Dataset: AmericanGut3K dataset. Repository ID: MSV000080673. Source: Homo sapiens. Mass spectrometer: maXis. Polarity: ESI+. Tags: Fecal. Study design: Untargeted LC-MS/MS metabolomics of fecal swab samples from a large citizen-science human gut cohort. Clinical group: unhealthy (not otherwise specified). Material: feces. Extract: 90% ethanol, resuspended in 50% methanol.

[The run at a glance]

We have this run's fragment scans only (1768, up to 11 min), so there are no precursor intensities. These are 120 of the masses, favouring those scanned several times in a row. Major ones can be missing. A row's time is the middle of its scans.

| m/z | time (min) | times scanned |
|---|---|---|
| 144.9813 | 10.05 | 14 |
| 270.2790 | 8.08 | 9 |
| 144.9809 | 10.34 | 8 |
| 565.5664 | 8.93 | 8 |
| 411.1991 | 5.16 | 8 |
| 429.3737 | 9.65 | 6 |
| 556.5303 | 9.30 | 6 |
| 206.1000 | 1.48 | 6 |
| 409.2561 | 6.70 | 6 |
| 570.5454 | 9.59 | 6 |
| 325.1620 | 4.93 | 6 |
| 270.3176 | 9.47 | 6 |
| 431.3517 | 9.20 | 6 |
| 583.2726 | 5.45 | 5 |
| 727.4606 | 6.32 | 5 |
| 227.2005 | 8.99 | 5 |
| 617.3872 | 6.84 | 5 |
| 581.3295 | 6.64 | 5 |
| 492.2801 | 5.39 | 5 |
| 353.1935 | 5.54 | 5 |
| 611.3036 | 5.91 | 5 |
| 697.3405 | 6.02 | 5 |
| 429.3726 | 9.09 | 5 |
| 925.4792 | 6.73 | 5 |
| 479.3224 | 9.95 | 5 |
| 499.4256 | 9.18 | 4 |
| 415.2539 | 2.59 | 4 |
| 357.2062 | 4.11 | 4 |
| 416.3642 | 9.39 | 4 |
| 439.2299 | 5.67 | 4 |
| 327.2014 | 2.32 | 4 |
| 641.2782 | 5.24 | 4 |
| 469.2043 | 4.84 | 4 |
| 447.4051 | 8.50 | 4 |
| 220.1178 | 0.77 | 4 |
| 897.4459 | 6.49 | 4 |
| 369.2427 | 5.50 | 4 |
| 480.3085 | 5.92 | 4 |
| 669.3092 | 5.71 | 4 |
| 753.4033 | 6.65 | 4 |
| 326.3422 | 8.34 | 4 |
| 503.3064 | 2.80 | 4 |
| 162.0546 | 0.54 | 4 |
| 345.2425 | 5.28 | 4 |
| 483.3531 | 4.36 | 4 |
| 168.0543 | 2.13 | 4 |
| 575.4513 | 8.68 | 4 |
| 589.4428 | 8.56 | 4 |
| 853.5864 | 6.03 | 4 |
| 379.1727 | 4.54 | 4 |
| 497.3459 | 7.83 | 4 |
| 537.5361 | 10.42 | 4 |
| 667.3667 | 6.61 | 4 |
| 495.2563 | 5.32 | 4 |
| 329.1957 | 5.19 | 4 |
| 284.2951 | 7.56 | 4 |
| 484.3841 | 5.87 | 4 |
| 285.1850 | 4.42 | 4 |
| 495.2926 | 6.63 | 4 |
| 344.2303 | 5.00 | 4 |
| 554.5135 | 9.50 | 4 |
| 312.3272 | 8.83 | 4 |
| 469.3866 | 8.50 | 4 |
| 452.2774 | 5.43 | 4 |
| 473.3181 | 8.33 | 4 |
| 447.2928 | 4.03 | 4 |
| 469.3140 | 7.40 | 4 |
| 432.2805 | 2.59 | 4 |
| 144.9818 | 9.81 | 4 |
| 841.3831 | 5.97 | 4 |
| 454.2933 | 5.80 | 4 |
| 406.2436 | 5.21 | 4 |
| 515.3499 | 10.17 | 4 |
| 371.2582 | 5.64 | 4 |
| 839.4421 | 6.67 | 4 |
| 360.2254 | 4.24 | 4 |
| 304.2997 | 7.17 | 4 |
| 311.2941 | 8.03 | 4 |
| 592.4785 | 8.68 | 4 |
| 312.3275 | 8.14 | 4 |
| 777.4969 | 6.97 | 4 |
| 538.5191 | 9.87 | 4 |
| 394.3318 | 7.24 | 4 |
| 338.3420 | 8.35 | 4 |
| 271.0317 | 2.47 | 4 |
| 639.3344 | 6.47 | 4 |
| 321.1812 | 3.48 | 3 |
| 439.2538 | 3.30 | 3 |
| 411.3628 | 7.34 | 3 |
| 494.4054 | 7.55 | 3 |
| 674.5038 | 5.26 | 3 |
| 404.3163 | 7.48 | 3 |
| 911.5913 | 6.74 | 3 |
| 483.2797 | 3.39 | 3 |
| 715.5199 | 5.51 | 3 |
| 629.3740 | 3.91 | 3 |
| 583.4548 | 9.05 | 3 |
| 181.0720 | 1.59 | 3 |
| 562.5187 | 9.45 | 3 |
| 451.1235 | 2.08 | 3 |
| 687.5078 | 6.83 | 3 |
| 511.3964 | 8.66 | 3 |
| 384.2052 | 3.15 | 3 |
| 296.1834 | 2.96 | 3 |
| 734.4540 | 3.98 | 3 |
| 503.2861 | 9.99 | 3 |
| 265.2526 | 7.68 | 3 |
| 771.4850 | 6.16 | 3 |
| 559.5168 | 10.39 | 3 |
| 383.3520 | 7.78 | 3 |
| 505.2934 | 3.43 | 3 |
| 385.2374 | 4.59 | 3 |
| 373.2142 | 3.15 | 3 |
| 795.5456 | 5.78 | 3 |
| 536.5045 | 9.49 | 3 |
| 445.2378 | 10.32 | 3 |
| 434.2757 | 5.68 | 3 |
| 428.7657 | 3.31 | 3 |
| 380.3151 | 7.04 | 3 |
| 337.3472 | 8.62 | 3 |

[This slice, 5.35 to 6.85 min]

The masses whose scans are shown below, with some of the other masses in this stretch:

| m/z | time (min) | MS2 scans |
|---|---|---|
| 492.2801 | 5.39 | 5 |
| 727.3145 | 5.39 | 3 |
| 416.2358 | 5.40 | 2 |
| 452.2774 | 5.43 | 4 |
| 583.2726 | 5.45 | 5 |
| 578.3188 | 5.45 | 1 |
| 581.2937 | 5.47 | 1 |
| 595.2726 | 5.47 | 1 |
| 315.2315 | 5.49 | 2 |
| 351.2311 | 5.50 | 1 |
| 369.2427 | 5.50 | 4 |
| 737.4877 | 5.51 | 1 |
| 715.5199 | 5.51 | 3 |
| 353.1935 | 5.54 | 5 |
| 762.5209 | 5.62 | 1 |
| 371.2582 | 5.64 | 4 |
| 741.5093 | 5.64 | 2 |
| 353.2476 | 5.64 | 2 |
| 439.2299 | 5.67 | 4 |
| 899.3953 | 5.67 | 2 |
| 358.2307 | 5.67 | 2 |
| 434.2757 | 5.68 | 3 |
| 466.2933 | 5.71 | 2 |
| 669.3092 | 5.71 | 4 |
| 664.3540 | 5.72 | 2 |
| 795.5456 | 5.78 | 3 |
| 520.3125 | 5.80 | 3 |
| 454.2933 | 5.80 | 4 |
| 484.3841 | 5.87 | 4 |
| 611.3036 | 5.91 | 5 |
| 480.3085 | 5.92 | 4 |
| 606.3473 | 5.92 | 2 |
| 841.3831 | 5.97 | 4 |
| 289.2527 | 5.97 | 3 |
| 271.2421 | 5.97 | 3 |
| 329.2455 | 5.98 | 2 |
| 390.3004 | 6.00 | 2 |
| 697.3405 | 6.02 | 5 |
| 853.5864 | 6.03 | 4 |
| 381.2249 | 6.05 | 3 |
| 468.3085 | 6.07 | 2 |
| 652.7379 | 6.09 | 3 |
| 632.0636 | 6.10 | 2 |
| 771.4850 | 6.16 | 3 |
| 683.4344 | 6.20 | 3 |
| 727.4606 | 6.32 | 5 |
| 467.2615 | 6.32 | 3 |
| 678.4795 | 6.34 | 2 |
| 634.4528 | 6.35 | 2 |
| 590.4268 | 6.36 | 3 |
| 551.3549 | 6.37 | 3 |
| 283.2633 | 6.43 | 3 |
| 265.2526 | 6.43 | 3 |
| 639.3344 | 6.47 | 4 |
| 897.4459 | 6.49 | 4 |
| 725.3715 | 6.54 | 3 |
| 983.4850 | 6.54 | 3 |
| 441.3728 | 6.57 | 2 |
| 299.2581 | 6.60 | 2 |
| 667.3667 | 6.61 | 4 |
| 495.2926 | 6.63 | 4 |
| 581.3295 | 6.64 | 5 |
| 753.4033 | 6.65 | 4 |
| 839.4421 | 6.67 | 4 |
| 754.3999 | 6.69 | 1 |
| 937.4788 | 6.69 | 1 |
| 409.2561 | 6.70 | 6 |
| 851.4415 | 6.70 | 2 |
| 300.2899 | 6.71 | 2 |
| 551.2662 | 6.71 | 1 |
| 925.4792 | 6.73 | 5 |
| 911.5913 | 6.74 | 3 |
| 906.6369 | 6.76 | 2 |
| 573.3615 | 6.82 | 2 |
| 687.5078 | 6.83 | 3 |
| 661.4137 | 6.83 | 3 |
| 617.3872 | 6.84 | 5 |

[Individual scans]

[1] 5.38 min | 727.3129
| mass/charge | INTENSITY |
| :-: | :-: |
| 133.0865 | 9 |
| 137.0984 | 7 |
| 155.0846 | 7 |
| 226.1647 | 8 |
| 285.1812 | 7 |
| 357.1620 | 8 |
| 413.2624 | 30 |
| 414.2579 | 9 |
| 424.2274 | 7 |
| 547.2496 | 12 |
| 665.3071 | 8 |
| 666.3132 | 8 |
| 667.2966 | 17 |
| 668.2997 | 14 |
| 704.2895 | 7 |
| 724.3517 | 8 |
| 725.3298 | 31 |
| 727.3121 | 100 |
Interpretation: Best ion formula, uncertain: C33H52NaO16+. This ion alone may not settle the call.

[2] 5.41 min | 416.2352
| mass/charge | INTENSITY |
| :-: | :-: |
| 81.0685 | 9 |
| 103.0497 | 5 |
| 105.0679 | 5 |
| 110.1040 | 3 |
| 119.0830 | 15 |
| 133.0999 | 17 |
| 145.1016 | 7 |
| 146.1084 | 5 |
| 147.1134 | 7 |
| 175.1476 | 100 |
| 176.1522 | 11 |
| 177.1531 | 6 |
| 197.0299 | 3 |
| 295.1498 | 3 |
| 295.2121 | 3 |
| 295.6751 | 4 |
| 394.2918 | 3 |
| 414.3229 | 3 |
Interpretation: Likely formula C23H33N3O2S ([M+H]+, ion C23H34N3O2S+). This scan alone may not settle the call. Confidence 0.75.
Possible structures for C23H33N3O2S [M+H]+ (probability): Cc1cc(C(C)(C)C)cc(C)c1CN1CCN(c2ccc(S(N)(=O)=O)cc2)CC1 0.11 | not listed 0.89
Peaks: 175.1476 = C13H19+ | 133.0999 = C10H13+ | 103.0497 = C3H7N2O2+

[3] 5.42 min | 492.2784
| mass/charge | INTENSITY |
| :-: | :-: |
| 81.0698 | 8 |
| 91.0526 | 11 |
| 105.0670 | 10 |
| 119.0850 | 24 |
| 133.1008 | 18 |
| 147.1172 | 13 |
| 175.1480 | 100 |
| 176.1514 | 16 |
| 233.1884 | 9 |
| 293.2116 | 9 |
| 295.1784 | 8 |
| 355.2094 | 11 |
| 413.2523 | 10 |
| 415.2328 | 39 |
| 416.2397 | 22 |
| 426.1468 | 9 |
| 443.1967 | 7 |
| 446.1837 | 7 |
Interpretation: Likely formula C23H38O10 ([M+NH4]+, ion C23H42NO10+). Confidence 0.81.
Possible structures for C23H38O10 [M+NH4]+ (probability): (4,6,7,9-tetraacetyloxy-5-propyldecan-2-yl) acetate, CCCC(C(CC(C)OC(C)=O)OC(C)=O)C(OC(C)=O)C(CC(C)OC(C)=O)OC(C)=O 0.09 | CCCC(CC(CC(CC(CC(C)OC(C)=O)OC(C)=O)OC(C)=O)OC(C)=O)OC(C)=O (in silico) 0.05 | not listed 0.86
Peaks: 416.2397 = C21H36O8+• | 413.2523 = C22H37O7+ (loss of CH5NO3) | 355.2094 = C19H31O6+ (loss of C4H11NO4) | 233.1884 = C16H25O+ | 175.1480 = C13H19+ | 133.1008 = C10H13+ | 119.0850 = C9H11+ | 81.0698 = C6H9+

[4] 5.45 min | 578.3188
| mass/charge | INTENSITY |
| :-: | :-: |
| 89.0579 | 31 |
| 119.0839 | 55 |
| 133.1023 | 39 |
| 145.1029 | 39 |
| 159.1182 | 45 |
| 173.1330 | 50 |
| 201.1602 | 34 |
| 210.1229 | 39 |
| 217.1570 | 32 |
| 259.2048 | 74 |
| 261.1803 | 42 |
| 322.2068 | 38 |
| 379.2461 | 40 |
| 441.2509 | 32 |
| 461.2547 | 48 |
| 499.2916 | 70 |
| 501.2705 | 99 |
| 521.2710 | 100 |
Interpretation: Best ion formula, uncertain: C27H48NO12+. This scan alone may not settle the call.

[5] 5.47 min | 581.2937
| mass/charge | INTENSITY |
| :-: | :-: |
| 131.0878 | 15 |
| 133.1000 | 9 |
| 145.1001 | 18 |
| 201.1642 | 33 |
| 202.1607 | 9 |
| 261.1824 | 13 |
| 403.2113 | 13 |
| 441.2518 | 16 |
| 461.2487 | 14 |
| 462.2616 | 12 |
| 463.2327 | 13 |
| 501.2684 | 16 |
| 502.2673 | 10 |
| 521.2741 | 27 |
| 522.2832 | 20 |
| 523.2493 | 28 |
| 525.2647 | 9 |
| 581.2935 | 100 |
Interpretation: Best ion formula, uncertain: C30H45O11+. This scan alone may not settle the call.

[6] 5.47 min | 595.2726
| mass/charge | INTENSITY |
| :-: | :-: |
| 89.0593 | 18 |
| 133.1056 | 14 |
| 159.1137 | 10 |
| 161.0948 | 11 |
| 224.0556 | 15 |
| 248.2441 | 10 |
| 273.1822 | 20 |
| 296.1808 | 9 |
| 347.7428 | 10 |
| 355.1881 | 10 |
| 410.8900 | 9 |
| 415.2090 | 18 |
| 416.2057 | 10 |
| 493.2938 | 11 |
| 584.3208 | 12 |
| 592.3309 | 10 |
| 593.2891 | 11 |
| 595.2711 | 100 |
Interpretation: Best ion formula, uncertain: C28H44NaO12+.

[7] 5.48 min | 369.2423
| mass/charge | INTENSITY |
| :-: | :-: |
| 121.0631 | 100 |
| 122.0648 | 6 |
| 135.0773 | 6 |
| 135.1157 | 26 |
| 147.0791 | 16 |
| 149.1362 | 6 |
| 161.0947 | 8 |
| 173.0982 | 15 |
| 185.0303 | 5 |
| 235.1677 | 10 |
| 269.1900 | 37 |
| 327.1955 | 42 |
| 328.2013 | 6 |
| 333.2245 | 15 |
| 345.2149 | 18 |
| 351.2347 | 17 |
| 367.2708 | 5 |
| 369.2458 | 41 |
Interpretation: Best ion formula, uncertain: C24H33O3+. This scan alone may not settle the call.

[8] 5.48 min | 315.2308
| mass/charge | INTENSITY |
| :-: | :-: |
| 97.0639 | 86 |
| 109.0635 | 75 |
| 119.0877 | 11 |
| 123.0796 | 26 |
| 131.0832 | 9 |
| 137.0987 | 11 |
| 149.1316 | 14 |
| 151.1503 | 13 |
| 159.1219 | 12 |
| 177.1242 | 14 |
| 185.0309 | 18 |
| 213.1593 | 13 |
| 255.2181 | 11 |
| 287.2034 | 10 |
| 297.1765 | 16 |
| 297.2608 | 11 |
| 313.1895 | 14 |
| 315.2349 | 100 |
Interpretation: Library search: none. No formula scored well. By mass alone: 149.1316 C11H17+, 123.0796 C8H11O+.

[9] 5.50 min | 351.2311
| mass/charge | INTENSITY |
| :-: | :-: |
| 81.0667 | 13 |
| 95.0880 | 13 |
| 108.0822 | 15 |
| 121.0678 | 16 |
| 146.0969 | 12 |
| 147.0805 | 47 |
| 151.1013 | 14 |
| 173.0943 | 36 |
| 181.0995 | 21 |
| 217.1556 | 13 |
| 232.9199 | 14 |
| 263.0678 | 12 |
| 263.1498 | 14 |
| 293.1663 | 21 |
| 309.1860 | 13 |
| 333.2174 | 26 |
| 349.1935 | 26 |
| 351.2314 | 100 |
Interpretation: Best ion formula, uncertain: C24H31O2+. This ion alone may not settle the call. Much of the strong signal is not assigned to this ion.

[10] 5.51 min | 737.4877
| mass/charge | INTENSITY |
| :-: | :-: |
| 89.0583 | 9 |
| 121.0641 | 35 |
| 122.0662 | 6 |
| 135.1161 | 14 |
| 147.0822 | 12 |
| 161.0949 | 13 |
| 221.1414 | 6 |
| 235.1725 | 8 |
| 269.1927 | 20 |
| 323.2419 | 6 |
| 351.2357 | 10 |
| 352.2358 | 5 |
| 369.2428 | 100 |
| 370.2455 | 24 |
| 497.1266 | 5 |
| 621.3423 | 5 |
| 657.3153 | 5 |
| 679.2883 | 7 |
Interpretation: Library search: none. No formula scored well. By mass alone: 135.1161 C10H15+, 121.0641 C8H9O+.

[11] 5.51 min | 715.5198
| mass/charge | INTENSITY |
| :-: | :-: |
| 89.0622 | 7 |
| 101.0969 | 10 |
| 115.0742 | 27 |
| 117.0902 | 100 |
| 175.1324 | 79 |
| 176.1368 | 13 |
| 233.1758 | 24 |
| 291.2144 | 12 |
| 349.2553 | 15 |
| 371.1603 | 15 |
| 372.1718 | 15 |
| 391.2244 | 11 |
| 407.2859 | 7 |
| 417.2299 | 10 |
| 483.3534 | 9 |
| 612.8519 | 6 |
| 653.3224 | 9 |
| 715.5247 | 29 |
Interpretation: Likely PPG (12), CC(O)COC(C)COC(C)COC(C)COC(C)COC(C)COC(C)COC(C)COC(C)COC(C)COC(C)COC(C)CO (C36H74O13, [M+H]+). Confidence 0.79. Likely class: Organooxygen compounds.
Possible structures for C36H74O13 [M+H]+ (probability): PPG (12), CC(O)COC(C)COC(C)COC(C)COC(C)COC(C)COC(C)COC(C)COC(C)COC(C)COC(C)COC(C)CO 0.79 | not listed 0.21
Peaks: 715.5247 = precursor | 417.2299 = C17H37O11+ | 291.2144 = C15H31O5+ | 175.1324 = C9H19O3+ | 117.0902 = C6H13O2+ | 115.0742 = C6H11O2+

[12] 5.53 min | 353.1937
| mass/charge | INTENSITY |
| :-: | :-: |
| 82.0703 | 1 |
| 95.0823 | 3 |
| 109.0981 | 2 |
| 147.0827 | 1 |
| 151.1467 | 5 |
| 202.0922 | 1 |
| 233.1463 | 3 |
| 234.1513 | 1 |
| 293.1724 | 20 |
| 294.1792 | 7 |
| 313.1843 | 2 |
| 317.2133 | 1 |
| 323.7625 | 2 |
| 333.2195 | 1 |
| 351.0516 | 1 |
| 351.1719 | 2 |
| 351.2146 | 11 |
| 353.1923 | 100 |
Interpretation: Best ion formula, uncertain: C17H30NaO6+. This scan alone may not settle the call. Confidence 0.87.
Peaks: 353.1923 = precursor | 293.1724 = C17H25O4+ | 151.1467 = C11H19+

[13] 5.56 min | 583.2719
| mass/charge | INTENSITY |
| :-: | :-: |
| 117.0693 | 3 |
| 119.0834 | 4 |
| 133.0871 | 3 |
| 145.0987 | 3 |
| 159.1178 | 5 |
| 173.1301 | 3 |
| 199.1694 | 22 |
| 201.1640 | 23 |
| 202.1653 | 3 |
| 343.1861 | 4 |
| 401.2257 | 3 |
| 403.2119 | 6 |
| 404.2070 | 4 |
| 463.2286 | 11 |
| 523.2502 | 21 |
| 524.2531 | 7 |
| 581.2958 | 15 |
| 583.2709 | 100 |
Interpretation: Best ion formula, uncertain: C27H44NaO12+. This scan alone may not settle the call.

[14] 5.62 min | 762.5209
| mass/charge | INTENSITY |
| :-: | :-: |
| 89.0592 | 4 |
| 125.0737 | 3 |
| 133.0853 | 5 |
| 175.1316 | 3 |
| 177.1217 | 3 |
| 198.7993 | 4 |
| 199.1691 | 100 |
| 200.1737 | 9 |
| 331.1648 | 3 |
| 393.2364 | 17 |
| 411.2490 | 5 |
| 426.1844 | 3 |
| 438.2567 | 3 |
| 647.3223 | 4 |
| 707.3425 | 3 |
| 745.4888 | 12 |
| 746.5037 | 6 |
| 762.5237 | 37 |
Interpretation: Best ion formula, uncertain: C36H76NO15+. Confidence 0.56.
Possible structures for C36H72O15 [M+NH4]+ (probability): CCCCCCCCCC(=O)OCCOCCOCCOCCOCCOCCOCCOCCOCCOCCOCCOCCOCCO 0.14 | not listed 0.86
Peaks: 762.5237 = precursor | 745.4888 = C36H73O15+ (loss of NH3) | 199.1691 = C12H23O2+ | 133.0853 = C6H13O3+

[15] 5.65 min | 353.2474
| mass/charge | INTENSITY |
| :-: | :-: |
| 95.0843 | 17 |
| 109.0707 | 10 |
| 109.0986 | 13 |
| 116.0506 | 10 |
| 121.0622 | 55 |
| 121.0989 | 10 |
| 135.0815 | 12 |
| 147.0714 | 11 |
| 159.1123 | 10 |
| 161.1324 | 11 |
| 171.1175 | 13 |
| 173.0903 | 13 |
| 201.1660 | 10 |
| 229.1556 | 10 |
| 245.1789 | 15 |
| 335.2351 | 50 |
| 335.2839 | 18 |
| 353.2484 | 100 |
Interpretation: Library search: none. No formula scored well. Precursor loses H2O to 335.2351.

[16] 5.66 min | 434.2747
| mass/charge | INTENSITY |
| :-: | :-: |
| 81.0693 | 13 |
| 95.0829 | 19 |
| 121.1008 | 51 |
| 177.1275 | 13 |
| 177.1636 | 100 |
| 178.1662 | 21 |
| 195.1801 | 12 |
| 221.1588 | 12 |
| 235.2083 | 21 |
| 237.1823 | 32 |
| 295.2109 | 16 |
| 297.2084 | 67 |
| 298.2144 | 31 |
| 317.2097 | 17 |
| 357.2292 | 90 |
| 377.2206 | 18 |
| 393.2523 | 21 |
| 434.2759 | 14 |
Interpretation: Ion formula C21H40NO8+; adduct and structure open. This scan alone may not settle the call. Confidence 0.92.
Peaks: 434.2759 = precursor | 317.2097 = C20H29O3+ | 297.2084 = C20H27NO+• | 295.2109 = C14H31O6+ (loss of C7H9NO2) | 177.1636 = C13H21+ | 177.1275 = C12H17O+ | 121.1008 = C9H13+ | 81.0693 = C6H9+

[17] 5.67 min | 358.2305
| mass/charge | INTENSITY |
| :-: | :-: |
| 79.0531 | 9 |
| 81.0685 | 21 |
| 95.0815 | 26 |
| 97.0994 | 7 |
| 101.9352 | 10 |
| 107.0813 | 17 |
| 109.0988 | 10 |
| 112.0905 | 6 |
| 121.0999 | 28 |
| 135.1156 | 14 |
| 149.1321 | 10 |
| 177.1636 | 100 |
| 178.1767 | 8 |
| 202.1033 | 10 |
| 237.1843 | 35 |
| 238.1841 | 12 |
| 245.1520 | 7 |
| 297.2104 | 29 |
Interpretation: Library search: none. No formula scored well. By mass alone: 149.1321 C11H17+, 135.1156 C10H15+, 107.0813 C3H11N2O2+.

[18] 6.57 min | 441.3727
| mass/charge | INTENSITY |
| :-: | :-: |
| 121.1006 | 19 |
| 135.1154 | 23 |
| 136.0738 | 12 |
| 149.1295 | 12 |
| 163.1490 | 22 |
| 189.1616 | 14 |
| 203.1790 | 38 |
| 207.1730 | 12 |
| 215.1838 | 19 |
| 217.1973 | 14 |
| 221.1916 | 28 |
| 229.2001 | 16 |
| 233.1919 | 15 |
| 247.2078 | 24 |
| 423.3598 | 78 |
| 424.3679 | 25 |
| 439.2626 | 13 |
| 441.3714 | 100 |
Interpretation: Ion formula C30H49O2+; adduct and structure open. This scan alone may not settle the call.

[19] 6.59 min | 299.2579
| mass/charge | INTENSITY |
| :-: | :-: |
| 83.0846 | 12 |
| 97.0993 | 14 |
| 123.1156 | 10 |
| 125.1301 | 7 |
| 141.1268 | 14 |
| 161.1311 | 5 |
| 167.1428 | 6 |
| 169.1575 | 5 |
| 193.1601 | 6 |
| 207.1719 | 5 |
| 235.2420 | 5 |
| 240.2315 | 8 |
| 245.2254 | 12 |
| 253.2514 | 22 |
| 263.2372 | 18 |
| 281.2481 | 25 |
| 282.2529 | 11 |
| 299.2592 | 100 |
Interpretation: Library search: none. No formula scored well. Precursor loses CH2O2 to 253.2514, 3 H2O to 245.2254. By mass alone: 167.1428 C11H19O+, 141.1268 C9H17O+, 83.0846 C6H11+.

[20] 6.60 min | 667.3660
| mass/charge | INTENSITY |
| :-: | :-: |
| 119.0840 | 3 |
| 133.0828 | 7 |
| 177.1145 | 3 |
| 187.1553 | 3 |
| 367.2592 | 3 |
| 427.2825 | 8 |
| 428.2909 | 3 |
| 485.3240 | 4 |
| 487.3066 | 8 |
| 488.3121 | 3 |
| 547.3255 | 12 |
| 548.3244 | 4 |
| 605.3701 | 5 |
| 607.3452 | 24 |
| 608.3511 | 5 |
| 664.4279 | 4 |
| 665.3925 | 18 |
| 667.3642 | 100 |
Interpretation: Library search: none. No formula scored well.

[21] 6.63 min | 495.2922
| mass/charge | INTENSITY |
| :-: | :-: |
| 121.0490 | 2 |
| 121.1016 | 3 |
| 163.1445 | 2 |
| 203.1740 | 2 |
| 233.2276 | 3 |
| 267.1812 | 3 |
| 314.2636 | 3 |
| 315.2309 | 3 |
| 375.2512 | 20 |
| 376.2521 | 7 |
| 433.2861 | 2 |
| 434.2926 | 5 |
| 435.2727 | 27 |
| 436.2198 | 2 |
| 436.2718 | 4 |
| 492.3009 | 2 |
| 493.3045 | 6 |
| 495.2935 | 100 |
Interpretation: Best ion formula, uncertain: C25H44NaO8+. Confidence 0.59.
Peaks: 495.2935 = precursor | 435.2727 = C25H39O6+ | 375.2512 = C23H35O4+ | 121.1016 = C9H13+ | 121.0490 = C4H9O4+

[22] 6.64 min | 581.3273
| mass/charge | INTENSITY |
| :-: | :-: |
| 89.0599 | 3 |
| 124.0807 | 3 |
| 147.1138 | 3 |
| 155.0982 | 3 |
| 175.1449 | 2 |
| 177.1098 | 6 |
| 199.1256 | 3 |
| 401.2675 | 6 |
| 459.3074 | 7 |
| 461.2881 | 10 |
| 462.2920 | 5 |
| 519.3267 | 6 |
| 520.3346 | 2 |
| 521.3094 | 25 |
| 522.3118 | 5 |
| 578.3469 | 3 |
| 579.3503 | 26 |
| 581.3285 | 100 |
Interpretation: Best ion formula, uncertain: C29H50NaO10+. Confidence 0.57.
Peaks: 581.3285 = precursor | 521.3094 = C29H45O8+ | 519.3267 = C28H48NaO7+ (loss of CH2O3) | 461.2881 = C27H41O6+ | 89.0599 = C4H9O2+

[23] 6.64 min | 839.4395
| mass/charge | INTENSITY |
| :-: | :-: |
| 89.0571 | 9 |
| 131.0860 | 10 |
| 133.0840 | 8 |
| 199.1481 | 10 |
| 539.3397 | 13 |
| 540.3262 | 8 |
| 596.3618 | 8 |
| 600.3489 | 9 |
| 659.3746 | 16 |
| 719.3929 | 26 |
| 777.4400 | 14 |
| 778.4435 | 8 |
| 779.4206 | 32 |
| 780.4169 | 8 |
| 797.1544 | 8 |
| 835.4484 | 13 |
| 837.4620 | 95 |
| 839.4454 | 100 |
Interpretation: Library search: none. No formula scored well. Precursor loses C6H12O6 to 659.3746.

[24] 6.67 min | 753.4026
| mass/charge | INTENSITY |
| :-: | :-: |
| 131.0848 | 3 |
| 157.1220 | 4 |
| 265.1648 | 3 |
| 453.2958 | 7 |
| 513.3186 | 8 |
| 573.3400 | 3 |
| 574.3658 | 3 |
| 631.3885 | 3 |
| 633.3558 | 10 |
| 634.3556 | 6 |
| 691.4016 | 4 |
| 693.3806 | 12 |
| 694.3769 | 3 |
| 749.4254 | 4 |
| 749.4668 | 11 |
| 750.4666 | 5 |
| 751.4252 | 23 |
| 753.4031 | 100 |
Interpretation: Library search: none. No formula scored well. By mass alone: 157.1220 C9H17O2+, 131.0848 C10H11+.

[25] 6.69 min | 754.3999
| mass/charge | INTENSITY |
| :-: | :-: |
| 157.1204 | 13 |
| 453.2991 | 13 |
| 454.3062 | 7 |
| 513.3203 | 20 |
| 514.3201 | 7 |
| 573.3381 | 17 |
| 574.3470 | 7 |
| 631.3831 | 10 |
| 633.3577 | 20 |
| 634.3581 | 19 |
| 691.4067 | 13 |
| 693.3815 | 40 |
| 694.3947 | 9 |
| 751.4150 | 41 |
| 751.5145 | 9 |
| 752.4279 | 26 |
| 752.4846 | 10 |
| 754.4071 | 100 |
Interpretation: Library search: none. No formula scored well.

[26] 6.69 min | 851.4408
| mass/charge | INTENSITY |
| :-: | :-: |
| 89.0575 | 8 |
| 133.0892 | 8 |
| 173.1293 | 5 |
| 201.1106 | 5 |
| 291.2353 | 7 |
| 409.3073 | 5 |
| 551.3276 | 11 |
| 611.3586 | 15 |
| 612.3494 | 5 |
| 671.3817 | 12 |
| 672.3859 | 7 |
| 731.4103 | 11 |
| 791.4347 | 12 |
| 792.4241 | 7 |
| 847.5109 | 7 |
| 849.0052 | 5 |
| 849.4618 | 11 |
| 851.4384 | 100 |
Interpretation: Best ion formula, uncertain: C42H68NaO16+. This scan alone may not settle the call.

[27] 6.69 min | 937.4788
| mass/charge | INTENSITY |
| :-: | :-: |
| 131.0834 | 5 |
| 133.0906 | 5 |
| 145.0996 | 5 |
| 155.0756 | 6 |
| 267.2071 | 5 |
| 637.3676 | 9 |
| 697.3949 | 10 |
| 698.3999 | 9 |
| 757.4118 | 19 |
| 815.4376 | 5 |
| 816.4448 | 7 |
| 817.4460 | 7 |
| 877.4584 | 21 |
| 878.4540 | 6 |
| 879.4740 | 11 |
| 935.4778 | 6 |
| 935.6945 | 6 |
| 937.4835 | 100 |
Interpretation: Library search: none. No formula scored well. Precursor loses C6H12O6 to 757.4118.

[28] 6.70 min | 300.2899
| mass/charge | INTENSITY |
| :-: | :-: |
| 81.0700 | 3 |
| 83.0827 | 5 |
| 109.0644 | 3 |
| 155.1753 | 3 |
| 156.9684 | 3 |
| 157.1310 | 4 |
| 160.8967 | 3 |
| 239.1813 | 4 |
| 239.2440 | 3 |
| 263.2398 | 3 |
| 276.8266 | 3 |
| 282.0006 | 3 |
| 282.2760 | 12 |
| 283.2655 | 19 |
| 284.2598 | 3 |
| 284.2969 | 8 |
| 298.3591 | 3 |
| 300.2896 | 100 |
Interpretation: Ion formula C18H38NO2+; adduct and structure open.

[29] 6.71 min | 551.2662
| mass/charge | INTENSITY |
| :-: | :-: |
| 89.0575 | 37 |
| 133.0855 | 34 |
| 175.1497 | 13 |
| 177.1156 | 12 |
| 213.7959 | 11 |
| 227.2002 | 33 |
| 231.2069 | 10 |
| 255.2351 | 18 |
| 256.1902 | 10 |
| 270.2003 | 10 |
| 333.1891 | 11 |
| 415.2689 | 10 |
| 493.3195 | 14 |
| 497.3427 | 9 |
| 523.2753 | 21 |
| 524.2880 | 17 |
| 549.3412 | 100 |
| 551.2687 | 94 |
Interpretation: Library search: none. No formula scored well. By mass alone: 133.0855 C6H13O3+.

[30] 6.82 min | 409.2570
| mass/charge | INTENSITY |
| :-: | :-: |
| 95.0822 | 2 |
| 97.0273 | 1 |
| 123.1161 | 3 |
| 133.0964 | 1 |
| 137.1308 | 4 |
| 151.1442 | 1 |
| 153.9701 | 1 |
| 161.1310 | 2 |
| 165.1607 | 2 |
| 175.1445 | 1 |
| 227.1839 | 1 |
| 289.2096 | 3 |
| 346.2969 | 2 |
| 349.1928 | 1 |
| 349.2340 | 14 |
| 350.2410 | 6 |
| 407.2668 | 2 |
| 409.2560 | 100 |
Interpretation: Best ion formula, uncertain: C23H37O6+. This scan alone may not settle the call.

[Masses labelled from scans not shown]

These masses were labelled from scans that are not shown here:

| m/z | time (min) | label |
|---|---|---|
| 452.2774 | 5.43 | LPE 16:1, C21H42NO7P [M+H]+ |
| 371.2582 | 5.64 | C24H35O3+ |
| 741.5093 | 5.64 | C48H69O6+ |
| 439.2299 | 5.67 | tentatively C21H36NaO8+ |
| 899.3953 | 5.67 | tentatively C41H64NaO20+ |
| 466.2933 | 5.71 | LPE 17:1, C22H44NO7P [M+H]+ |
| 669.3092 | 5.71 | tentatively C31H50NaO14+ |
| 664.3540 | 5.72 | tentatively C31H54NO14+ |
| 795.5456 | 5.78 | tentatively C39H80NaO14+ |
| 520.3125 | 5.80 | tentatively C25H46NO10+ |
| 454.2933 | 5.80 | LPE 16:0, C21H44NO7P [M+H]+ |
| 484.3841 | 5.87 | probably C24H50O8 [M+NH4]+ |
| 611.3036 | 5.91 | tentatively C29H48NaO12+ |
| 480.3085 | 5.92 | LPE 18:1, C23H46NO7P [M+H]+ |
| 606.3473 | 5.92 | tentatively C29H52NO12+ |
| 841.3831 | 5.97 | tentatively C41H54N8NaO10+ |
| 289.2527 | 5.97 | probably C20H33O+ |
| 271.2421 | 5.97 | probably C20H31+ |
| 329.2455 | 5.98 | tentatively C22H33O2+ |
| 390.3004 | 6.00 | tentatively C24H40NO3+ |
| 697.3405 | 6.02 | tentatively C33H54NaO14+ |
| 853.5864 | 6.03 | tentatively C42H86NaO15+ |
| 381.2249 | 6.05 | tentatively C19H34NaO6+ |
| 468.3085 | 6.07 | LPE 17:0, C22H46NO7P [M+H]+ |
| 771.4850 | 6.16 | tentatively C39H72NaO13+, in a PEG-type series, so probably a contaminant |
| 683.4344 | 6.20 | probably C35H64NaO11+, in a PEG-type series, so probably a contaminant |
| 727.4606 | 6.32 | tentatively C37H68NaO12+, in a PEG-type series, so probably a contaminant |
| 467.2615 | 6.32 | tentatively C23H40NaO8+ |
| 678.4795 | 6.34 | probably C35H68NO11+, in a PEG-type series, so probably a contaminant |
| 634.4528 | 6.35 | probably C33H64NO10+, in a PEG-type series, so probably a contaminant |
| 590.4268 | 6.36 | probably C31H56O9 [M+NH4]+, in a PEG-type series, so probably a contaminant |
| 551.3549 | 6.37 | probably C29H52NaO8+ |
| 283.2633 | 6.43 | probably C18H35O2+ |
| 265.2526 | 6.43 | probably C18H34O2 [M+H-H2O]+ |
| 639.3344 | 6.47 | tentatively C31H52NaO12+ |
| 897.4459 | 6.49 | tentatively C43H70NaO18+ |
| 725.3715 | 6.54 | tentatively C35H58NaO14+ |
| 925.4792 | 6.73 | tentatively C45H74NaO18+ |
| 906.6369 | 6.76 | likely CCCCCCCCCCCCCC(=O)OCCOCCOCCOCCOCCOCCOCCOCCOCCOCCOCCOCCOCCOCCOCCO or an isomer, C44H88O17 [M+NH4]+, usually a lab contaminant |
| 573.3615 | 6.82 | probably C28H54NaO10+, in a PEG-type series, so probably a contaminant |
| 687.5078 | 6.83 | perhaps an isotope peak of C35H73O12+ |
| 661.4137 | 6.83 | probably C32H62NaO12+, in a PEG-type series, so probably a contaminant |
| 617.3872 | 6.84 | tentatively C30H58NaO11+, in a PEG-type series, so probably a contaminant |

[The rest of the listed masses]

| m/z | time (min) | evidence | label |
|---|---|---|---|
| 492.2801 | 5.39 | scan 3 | probably C23H38O10 [M+NH4]+ |
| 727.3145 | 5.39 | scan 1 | tentatively C33H52NaO16+ |
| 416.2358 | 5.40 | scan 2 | probably C23H33N3O2S [M+H]+ |
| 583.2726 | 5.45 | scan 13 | tentatively C27H44NaO12+ |
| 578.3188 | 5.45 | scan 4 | tentatively C27H48NO12+ |
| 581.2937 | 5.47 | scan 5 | tentatively C30H45O11+ |
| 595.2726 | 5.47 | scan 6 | tentatively C28H44NaO12+ |
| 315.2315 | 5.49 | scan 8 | unassigned |
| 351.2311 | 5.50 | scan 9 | tentatively C24H31O2+ (the spectrum may be mixed) |
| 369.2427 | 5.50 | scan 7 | tentatively C24H33O3+ |
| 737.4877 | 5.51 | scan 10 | unassigned |
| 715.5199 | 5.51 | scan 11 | likely PPG (12), C36H74O13 [M+H]+, usually a lab contaminant |
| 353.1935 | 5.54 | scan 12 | tentatively C17H30NaO6+ |
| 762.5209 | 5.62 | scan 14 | tentatively C36H76NO15+ |
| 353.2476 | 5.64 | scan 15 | unassigned |
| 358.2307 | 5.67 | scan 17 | unassigned |
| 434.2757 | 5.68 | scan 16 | probably C21H40NO8+ |
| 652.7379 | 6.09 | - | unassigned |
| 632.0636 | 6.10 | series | likely an ethoxylated polymer, one of a series 44.026 Da apart in neutral mass |
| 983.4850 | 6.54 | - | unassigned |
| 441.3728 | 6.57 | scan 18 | probably C30H49O2+ |
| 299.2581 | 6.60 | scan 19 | unassigned |
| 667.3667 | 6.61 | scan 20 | unassigned |
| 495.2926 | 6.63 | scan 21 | tentatively C25H44NaO8+ |
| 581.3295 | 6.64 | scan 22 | tentatively C29H50NaO10+ |
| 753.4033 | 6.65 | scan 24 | unassigned |
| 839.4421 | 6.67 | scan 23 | unassigned |
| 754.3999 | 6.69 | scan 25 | unassigned |
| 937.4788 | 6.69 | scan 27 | unassigned |
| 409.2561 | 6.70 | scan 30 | tentatively C23H37O6+ |
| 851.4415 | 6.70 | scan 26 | tentatively C42H68NaO16+ |
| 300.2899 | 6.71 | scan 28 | probably C18H38NO2+ |
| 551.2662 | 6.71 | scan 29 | unassigned |
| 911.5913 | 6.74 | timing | probably [M+Na]+ of the molecule that gives 906.6369 (C44H88O17), usually a lab contaminant |

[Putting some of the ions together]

- At 6.76 min, 2 masses probably come from one molecule, likely CCCCCCCCCCCCCC(=O)OCCOCCOCCOCCOCCOCCOCCOCCOCCOCCOCCOCCOCCOCCOCCO or an isomer (C44H88O17), usually a lab contaminant: 906.6369 [M+NH4]+ and 911.5913 [M+Na]+.